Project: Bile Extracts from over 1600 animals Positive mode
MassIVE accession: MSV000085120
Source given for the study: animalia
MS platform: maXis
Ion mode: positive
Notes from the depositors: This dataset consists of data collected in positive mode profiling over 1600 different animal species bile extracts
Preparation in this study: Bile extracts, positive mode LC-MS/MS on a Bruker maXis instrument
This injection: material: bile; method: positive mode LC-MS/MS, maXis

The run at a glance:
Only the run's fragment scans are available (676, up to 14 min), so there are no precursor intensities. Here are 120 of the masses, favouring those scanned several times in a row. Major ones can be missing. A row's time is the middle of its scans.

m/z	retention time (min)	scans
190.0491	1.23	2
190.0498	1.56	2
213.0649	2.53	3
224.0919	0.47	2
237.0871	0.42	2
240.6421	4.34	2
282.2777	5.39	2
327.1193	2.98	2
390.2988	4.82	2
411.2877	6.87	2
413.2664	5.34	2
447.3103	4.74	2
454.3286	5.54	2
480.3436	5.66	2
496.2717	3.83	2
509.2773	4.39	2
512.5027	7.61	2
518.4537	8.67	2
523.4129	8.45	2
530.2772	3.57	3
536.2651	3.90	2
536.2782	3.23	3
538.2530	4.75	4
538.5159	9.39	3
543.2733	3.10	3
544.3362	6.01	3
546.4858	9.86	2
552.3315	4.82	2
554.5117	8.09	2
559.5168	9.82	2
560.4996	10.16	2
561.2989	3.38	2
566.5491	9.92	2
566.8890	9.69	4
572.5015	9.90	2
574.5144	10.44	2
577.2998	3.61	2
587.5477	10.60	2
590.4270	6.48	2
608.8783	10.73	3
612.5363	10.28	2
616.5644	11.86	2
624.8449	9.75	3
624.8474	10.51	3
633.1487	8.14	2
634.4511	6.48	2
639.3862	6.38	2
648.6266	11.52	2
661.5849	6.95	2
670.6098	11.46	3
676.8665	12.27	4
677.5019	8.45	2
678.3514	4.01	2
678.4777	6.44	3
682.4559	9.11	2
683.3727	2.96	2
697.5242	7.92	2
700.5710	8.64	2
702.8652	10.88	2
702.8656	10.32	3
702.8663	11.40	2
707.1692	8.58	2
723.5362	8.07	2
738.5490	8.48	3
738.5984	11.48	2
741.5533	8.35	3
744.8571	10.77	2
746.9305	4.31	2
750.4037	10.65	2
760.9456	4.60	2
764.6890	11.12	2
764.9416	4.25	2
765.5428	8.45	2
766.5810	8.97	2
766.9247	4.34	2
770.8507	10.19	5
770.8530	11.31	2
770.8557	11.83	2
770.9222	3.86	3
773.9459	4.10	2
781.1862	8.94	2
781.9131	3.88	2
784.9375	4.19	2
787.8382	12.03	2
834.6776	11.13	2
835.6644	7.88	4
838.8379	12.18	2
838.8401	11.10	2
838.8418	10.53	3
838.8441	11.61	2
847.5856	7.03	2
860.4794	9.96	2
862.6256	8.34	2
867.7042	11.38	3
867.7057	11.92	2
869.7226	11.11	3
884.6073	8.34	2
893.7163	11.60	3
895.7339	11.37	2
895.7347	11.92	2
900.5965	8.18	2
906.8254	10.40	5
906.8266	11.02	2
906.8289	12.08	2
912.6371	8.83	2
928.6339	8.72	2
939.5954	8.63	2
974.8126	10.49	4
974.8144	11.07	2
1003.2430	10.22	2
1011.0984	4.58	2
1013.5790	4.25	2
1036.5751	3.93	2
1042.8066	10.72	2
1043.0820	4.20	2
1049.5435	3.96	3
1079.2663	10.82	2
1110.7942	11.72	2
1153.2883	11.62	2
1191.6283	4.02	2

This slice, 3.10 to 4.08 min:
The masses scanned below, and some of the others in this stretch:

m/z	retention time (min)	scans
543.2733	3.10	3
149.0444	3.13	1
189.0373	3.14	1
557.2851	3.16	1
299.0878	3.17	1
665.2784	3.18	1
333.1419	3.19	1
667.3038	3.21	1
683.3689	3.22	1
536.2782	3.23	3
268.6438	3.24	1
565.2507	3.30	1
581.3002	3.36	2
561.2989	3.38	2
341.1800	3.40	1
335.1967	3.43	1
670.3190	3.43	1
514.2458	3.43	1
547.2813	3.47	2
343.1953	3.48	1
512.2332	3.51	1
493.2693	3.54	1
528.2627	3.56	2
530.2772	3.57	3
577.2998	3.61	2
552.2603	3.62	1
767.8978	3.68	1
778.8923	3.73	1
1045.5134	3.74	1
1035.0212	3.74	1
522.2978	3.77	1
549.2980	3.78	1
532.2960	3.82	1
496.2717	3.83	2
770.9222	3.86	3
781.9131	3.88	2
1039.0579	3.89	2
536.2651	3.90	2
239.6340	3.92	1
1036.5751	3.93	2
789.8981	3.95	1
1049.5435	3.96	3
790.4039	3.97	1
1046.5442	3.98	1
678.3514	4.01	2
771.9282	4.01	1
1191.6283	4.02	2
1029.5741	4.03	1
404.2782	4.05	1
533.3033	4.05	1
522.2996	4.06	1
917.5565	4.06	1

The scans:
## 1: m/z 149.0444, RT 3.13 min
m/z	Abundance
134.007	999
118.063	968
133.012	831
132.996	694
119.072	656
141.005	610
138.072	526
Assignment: Ion C5H9O5+, likely [M+H]+ of C5H8O5; structure open. Much of the strong signal is not assigned to this ion.

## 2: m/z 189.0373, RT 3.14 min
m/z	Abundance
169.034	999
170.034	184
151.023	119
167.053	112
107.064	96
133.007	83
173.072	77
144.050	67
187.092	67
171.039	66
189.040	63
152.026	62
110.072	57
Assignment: Ion formula probably C5H10NaO6+. Another ion of the same compound would help confirm this. Much of the strong signal is not assigned to this ion.

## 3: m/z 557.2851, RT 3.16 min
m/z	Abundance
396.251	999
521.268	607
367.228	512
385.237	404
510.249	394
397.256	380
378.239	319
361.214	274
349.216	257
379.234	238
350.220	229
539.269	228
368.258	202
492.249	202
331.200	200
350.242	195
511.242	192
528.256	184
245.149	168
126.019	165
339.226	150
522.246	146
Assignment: Precursor loses H2O + NH3 to 522.246, C2H6O to 511.242. By mass alone: 126.019 C5H4NO3+. No formula scored well. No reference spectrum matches.

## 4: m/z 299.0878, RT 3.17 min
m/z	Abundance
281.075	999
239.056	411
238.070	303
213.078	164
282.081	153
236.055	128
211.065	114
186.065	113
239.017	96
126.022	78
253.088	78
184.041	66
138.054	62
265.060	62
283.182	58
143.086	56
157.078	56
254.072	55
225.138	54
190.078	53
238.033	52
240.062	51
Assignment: Candidate ion formulas, none certain: C12H15N2O7+, score 0.54. If right, neutral C12H14N2O7, [M+H]+. Assuming C12H15N2O7+: assigned ions: 281.075 C12H13N2O6+, 239.056 C11H11O6+, 239.017 C10H7O7+, 238.070 C11H12NO5+, 238.033 C10H8NO6+, 236.055 C11H10NO5+, 143.086 C11H11+, 138.054 C7H8NO2+. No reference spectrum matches.

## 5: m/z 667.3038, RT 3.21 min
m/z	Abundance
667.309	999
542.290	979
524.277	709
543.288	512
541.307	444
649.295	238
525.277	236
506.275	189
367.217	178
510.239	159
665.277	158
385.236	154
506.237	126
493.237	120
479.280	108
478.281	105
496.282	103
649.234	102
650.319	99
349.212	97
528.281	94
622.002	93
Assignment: Precursor loses H2O to 649.295. No formula scored well. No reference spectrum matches.

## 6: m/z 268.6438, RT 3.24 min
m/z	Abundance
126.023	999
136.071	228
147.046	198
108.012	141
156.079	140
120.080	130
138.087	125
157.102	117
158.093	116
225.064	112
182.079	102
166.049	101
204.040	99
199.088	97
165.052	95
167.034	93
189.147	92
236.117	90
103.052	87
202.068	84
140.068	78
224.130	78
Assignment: No formula scored well. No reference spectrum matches.

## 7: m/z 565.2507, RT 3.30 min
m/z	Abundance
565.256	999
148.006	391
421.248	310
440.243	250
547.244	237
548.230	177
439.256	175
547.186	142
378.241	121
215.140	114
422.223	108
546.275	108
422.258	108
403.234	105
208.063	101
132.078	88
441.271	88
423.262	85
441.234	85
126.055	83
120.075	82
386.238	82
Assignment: By mass alone: 126.055 C6H8NO2+. No formula scored well. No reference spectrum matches.

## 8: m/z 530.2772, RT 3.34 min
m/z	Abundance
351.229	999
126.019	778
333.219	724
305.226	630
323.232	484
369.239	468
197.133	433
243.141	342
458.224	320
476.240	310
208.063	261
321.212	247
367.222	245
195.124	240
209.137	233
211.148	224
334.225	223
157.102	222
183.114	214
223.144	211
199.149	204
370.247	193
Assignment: Ion formula probably C26H44NO8S+. Class: Steroids and steroid derivatives.
Annotated peaks: 476.240 C23H40O8S+•; 370.247 C24H34O3+•; 369.239 C24H33O3+; 351.229 C24H31O2+; 333.219 C24H29O+; 305.226 C23H29+; 243.141 C13H23O2S+; 211.148 C16H19+; 209.137 C9H21O5+; 208.063 C7H14NO4S+; 199.149 C15H19+; 195.124 C11H17NO2+•

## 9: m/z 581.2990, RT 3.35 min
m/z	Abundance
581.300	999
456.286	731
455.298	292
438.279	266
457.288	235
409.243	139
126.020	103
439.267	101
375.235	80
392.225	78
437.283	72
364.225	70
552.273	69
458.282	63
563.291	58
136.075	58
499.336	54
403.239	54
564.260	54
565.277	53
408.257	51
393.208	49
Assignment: Candidate ion formulas, none certain: C28H45N4O7S+, score 0.14. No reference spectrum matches.

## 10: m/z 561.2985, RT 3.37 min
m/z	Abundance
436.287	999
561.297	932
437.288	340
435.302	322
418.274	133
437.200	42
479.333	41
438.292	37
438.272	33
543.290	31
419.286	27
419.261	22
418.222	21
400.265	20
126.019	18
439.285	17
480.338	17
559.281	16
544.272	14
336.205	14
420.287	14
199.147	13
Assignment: Candidate ion formulas, none certain: C30H45N2O6S+, score 0.59. Assuming C30H45N2O6S+: assigned ions: 437.200 C23H33O6S+, 436.287 C25H42NO3S+. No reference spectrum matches.

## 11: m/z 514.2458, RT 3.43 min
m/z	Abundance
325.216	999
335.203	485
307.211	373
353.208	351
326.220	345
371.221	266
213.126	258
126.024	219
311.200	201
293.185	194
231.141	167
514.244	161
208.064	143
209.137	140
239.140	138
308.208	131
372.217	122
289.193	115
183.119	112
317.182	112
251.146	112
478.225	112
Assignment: Ion formula probably C25H40NO8S+.
Ranked candidates for C25H36O8S [M+NH4]+: 0.15 CC(CCC(=O)OCCS(=O)(=O)O)C1CCC2C1C(=O)CC1C2C(=O)CC2CC(=O)CCC21C; 0.08 CC(CCC(=O)OCCS(=O)(=O)O)C1CCC2C3C(=O)CC4CC(=O)CCC4C3CC(=O)C12C; 0.77 other
Annotated peaks: 514.244 C25H40NO8S+ (precursor); 478.225 C25H36NO6S+ (loss of 2 H2O); 353.208 C23H29O3+; 335.203 C20H31O2S+; 325.216 C22H29O2+; 311.200 C21H27O2+; 308.208 C14H30NO6+; 307.211 C15H31O6+; 289.193 C22H25+; 251.146 C15H23OS+; 231.141 C12H23O2S+; 213.126 C15H17O+; 209.137 C9H21O5+; 208.064 C7H14NO4S+; 183.119 C11H19S+

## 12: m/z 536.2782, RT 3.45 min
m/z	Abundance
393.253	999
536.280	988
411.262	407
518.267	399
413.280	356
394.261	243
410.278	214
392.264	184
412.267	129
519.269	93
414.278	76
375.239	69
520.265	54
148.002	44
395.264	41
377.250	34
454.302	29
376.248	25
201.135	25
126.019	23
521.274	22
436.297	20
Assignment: Precursor loses H2O to 518.267. Candidate ion formulas, none certain: C28H43NO7P+, score 0.73; C27H42N3O6S+, score 0.26. If right, neutral C28H42NO7P, [M+H]+. Assuming C28H43NO7P+: peaks explained: 518.267 C28H41NO6P+, 411.262 C23H40O4P+, 393.253 C23H38O3P+. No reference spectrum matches.

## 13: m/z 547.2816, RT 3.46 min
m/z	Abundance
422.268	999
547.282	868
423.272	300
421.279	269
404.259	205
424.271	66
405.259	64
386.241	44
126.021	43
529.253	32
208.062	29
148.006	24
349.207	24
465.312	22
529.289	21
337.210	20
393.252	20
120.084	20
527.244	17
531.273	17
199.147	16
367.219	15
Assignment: Candidate ion formulas, none certain: C29H43N2O6S+, score 0.09. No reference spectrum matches.

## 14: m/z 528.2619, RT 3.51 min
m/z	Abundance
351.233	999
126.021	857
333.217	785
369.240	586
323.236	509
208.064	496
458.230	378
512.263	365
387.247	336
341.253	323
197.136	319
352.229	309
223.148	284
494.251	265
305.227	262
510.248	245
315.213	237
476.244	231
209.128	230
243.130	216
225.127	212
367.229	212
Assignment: Ion formula probably C26H42NO8S+. Class: Steroids and steroid derivatives.
Annotated peaks: 510.248 C26H40NO7S+ (loss of H2O); 458.230 C23H38O7S+•; 369.240 C24H33O3+; 352.229 C20H34NO2S+; 323.236 C23H31O+; 315.213 C21H31S+; 225.127 C16H17O+; 223.148 C17H19+; 208.064 C7H14NO4S+; 197.136 C12H21S+; 126.021 C2H8NO3S+

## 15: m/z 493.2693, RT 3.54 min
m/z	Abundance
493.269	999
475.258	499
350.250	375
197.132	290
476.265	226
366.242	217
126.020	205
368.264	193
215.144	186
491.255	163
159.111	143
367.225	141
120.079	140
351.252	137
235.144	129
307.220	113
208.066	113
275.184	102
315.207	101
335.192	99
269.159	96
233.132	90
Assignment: Precursor loses H2O to 475.258. No formula scored well. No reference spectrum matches.

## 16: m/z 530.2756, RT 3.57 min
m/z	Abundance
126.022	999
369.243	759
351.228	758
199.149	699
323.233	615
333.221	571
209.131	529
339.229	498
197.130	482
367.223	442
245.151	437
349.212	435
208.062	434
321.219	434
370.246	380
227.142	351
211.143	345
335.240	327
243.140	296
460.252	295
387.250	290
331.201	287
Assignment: Ion formula probably C26H44NO8S+.
Annotated peaks: 387.250 C24H35O4+; 367.223 C24H31O3+; 339.229 C23H31O2+; 333.221 C24H29O+; 321.219 C23H29O+; 245.151 C16H21O2+; 243.140 C13H23O2S+; 227.142 C16H19O+; 209.131 C16H17+; 208.062 C7H14NO4S+; 199.149 C12H23S+; 126.022 C2H8NO3S+

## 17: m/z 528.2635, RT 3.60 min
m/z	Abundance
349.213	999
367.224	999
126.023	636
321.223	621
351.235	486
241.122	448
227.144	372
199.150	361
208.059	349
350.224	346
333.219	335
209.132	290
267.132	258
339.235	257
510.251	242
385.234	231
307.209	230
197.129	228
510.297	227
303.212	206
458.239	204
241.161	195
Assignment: Ion C26H42NO8S+, likely [M+H]+ of C26H41NO8S; structure open.
Ranked candidates for C26H41NO8S [M+H]+: 0.13 CC(CCC(=O)NCCS(=O)(=O)O)C1CCC2C3C(O)CC4CC(O)CCC4(C)C3C(=O)C(=O)C12C (in silico); 0.87 other
Annotated peaks: 510.251 C26H40NO7S+ (loss of H2O); 385.234 C24H33O4+; 367.224 C24H31O3+; 350.224 C24H30O2+•; 349.213 C24H29O2+; 333.219 C24H29O+; 321.223 C20H33OS+; 303.212 C20H31S+; 241.161 C14H25OS+; 241.122 C16H17O2+; 227.144 C16H19O+; 209.132 C16H17+; 208.059 C10H10NO4+; 199.150 C12H23S+; 126.023 C2H8NO3S+

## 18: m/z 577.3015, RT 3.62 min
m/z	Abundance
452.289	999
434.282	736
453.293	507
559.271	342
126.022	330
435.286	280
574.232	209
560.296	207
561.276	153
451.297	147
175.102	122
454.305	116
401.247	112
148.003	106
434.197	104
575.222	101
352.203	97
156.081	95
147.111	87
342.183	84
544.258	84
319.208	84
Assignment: By mass alone: 156.081 C11H10N+, 147.111 C6H15N2O2+. No formula scored well. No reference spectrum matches.

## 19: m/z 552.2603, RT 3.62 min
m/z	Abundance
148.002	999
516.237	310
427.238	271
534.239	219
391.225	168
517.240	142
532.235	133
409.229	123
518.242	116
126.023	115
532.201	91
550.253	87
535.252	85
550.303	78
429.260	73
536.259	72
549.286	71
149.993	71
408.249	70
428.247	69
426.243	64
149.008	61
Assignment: Ion formula probably C26H43NNaO8S+.
Annotated peaks: 428.247 C22H38NO5S+; 427.238 C22H37NO5S+•; 409.229 C22H35NO4S+•

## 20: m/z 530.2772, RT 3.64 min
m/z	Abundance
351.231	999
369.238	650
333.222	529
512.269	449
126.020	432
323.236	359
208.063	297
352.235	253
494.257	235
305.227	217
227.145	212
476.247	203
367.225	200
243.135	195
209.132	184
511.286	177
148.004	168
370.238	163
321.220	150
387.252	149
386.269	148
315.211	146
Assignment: Ion C26H44NO8S+, likely [M+H]+ of C26H43NO8S; structure open. Class: Steroids and steroid derivatives.
Ranked candidates for C26H43NO8S [M+H]+: 0.21 CC(C=CC(=O)NCCS(=O)(=O)O)C1CCC2C3C(O)C(O)C4CC(O)CCC4(C)C3CC(O)C12C; 0.07 CC(CCC(=O)NCCS(=O)(=O)O)C1CCC2C3C(O)CC4CC(O)CCC4(C)C3C(=O)C(O)C12C (in silico); 0.72 other
Annotated peaks: 512.269 C26H42NO7S+ (loss of H2O); 494.257 C26H40NO6S+ (loss of 2 H2O); 476.247 C26H38NO5S+ (loss of 3 H2O); 387.252 C24H35O4+; 367.225 C24H31O3+; 351.231 C24H31O2+; 323.236 C23H31O+; 321.220 C23H29O+; 315.211 C24H27+; 243.135 C16H19O2+; 227.145 C13H23OS+; 209.132 C16H17+; 208.063 C7H14NO4S+

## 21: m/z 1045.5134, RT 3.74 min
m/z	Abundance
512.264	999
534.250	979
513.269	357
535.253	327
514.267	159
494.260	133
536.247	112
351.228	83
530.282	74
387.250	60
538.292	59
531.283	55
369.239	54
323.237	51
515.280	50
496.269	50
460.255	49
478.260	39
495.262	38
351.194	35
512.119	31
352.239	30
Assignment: Ion formula probably C52H82N2NaO14S2+. Another ion of the same compound would help confirm this.

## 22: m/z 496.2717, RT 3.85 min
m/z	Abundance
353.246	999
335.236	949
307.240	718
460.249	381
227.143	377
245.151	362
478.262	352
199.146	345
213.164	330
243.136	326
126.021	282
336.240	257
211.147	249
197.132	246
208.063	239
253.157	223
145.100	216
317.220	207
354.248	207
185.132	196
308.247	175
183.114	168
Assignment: The ion is C26H42NO6S+. Class: Steroids and steroid derivatives.
Annotated peaks: 478.262 C26H40NO5S+ (loss of H2O); 460.249 C26H38NO4S+ (loss of 2 H2O); 353.246 C24H33O2+; 335.236 C24H31O+; 308.247 C23H32+•; 307.240 C23H31+; 253.157 C18H21O+; 245.151 C16H21O2+; 243.136 C16H19O2+; 227.143 C16H19O+; 213.164 C16H21+; 211.147 C16H19+; 208.063 C7H14NO4S+; 199.146 C15H19+; 197.132 C15H17+; 185.132 C14H17+; 145.100 C11H13+; 126.021 C2H8NO3S+

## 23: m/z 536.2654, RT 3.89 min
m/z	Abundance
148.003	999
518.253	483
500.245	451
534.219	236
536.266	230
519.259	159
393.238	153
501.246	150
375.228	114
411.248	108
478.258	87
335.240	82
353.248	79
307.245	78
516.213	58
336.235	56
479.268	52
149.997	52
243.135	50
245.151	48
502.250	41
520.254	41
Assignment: The ion is C26H43NNaO7S+.
Annotated peaks: 536.266 C26H43NNaO7S+ (precursor); 518.253 C26H41NNaO6S+ (loss of H2O); 411.248 C24H36NaO4+; 243.135 C14H20NaO2+; 149.997 C5H5NNaOS+

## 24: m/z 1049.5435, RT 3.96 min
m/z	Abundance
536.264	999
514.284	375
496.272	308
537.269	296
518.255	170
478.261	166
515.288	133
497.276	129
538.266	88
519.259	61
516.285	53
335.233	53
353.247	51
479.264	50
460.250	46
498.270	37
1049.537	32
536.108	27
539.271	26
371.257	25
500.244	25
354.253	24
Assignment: The ion is C52H86N2NaO14S2+. Much of the strong signal is not assigned to this ion.

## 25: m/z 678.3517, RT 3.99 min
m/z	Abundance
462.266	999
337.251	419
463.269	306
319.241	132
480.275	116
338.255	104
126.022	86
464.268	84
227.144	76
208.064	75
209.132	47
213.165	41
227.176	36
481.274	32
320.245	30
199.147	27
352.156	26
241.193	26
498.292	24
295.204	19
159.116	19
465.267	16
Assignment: Ion C32H56NO12S+, likely [M+H]+ of C32H55NO12S; structure open.
Ranked candidates for C32H55NO12S [M+H]+: 0.43 CC(CCC(=O)NCCS(=O)(=O)O)C1CCC2C3C(O)CC4CC(OC5OC(CO)C(O)C(O)C5O)CCC4(C)C3CC(O)C12C; 0.57 other
Annotated peaks: 462.266 C22H40NO9+; 337.251 C24H33O+; 319.241 C24H31+; 227.144 C16H19O+; 213.165 C13H25S+; 209.132 C16H17+; 208.064 C7H14NO4S+; 126.022 C2H8NO3S+

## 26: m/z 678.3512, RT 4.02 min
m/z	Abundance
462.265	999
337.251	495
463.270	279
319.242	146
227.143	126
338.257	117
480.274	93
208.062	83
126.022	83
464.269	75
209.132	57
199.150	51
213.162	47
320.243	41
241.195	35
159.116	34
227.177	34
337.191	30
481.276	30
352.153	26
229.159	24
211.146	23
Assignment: Ion C32H56NO12S+, likely [M+H]+ of C32H55NO12S; structure open. Class: Steroids and steroid derivatives.
Ranked candidates for C32H55NO12S [M+H]+: 0.43 CC(CCC(=O)NCCS(=O)(=O)O)C1CCC2C3C(O)CC4CC(OC5OC(CO)C(O)C(O)C5O)CCC4(C)C3CC(O)C12C; 0.57 other
Annotated peaks: 462.265 C22H40NO9+; 337.251 C24H33O+; 319.242 C24H31+; 227.143 C16H19O+; 213.162 C16H21+; 209.132 C16H17+; 208.062 C7H14NO4S+; 199.150 C12H23S+; 126.022 C2H8NO3S+

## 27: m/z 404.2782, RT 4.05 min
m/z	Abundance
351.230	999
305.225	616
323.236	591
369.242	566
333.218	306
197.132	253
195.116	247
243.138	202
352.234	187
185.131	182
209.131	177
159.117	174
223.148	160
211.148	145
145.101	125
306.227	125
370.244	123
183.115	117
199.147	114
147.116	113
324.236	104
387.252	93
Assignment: The ion is C24H38NO4+.
Annotated peaks: 387.252 C24H35O4+ (loss of NH3); 369.242 C24H33O3+ (loss of H2O + NH3); 351.230 C24H31O2+ (loss of 2 H2O + NH3); 333.218 C24H29O+; 323.236 C23H31O+; 305.225 C23H29+; 243.138 C16H19O2+; 211.148 C16H19+; 209.131 C16H17+; 199.147 C15H19+; 197.132 C15H17+; 195.116 C15H15+; 185.131 C14H17+; 183.115 C14H15+; 159.117 C12H15+; 147.116 C11H15+; 145.101 C11H13+

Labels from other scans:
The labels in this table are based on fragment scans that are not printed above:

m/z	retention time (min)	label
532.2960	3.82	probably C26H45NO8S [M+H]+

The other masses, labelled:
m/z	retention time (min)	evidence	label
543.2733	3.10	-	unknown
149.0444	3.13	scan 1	probably C5H8O5 [M+H]+ (the spectrum may be mixed)
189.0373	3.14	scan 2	tentatively C5H10NaO6+ (the spectrum may be mixed)
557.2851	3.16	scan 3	unknown
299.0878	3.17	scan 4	unknown
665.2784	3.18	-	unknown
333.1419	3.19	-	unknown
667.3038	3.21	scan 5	unknown
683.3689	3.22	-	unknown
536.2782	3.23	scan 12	unknown
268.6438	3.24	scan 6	unknown
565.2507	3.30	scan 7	unknown
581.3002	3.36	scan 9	unknown
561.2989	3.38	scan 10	unknown
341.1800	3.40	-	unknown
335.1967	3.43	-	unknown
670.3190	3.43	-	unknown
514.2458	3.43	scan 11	tentatively C25H40NO8S+
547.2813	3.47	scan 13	unknown
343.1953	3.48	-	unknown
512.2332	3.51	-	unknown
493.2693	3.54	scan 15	unknown
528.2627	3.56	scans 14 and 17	probably C26H41NO8S [M+H]+
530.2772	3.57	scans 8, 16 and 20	probably C26H43NO8S [M+H]+
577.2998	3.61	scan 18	unknown
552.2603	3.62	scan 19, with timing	probably [M+Na]+ of the molecule that gives 530.2772 (C26H43NO8S)
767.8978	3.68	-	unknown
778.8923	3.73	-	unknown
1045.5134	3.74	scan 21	tentatively C52H82N2NaO14S2+
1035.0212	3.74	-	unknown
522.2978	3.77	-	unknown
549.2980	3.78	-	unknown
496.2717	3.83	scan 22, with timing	probably [M+H-2H2O]+ of the molecule that gives 532.2960 (C26H45NO8S)
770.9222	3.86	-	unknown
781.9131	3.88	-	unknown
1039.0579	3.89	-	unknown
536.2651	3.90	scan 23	C26H43NNaO7S+
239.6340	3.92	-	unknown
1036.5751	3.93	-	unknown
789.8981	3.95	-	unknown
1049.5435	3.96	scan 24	probably C52H86N2NaO14S2+ (the spectrum may be mixed)
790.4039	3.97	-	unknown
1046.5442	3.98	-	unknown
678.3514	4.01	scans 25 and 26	probably C32H55NO12S [M+H]+
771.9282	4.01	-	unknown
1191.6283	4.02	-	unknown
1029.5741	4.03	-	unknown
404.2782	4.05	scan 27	C24H38NO4+
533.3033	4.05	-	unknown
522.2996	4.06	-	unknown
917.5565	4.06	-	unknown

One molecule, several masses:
- At 3.57 min, 2 masses probably come from one molecule, C26H43NO8S: 530.2772 [M+H]+ and 552.2603 [M+Na]+.
- At 3.82 min, 2 masses probably come from one molecule, C26H45NO8S: 532.2960 [M+H]+ and 496.2717 [M+H-2H2O]+.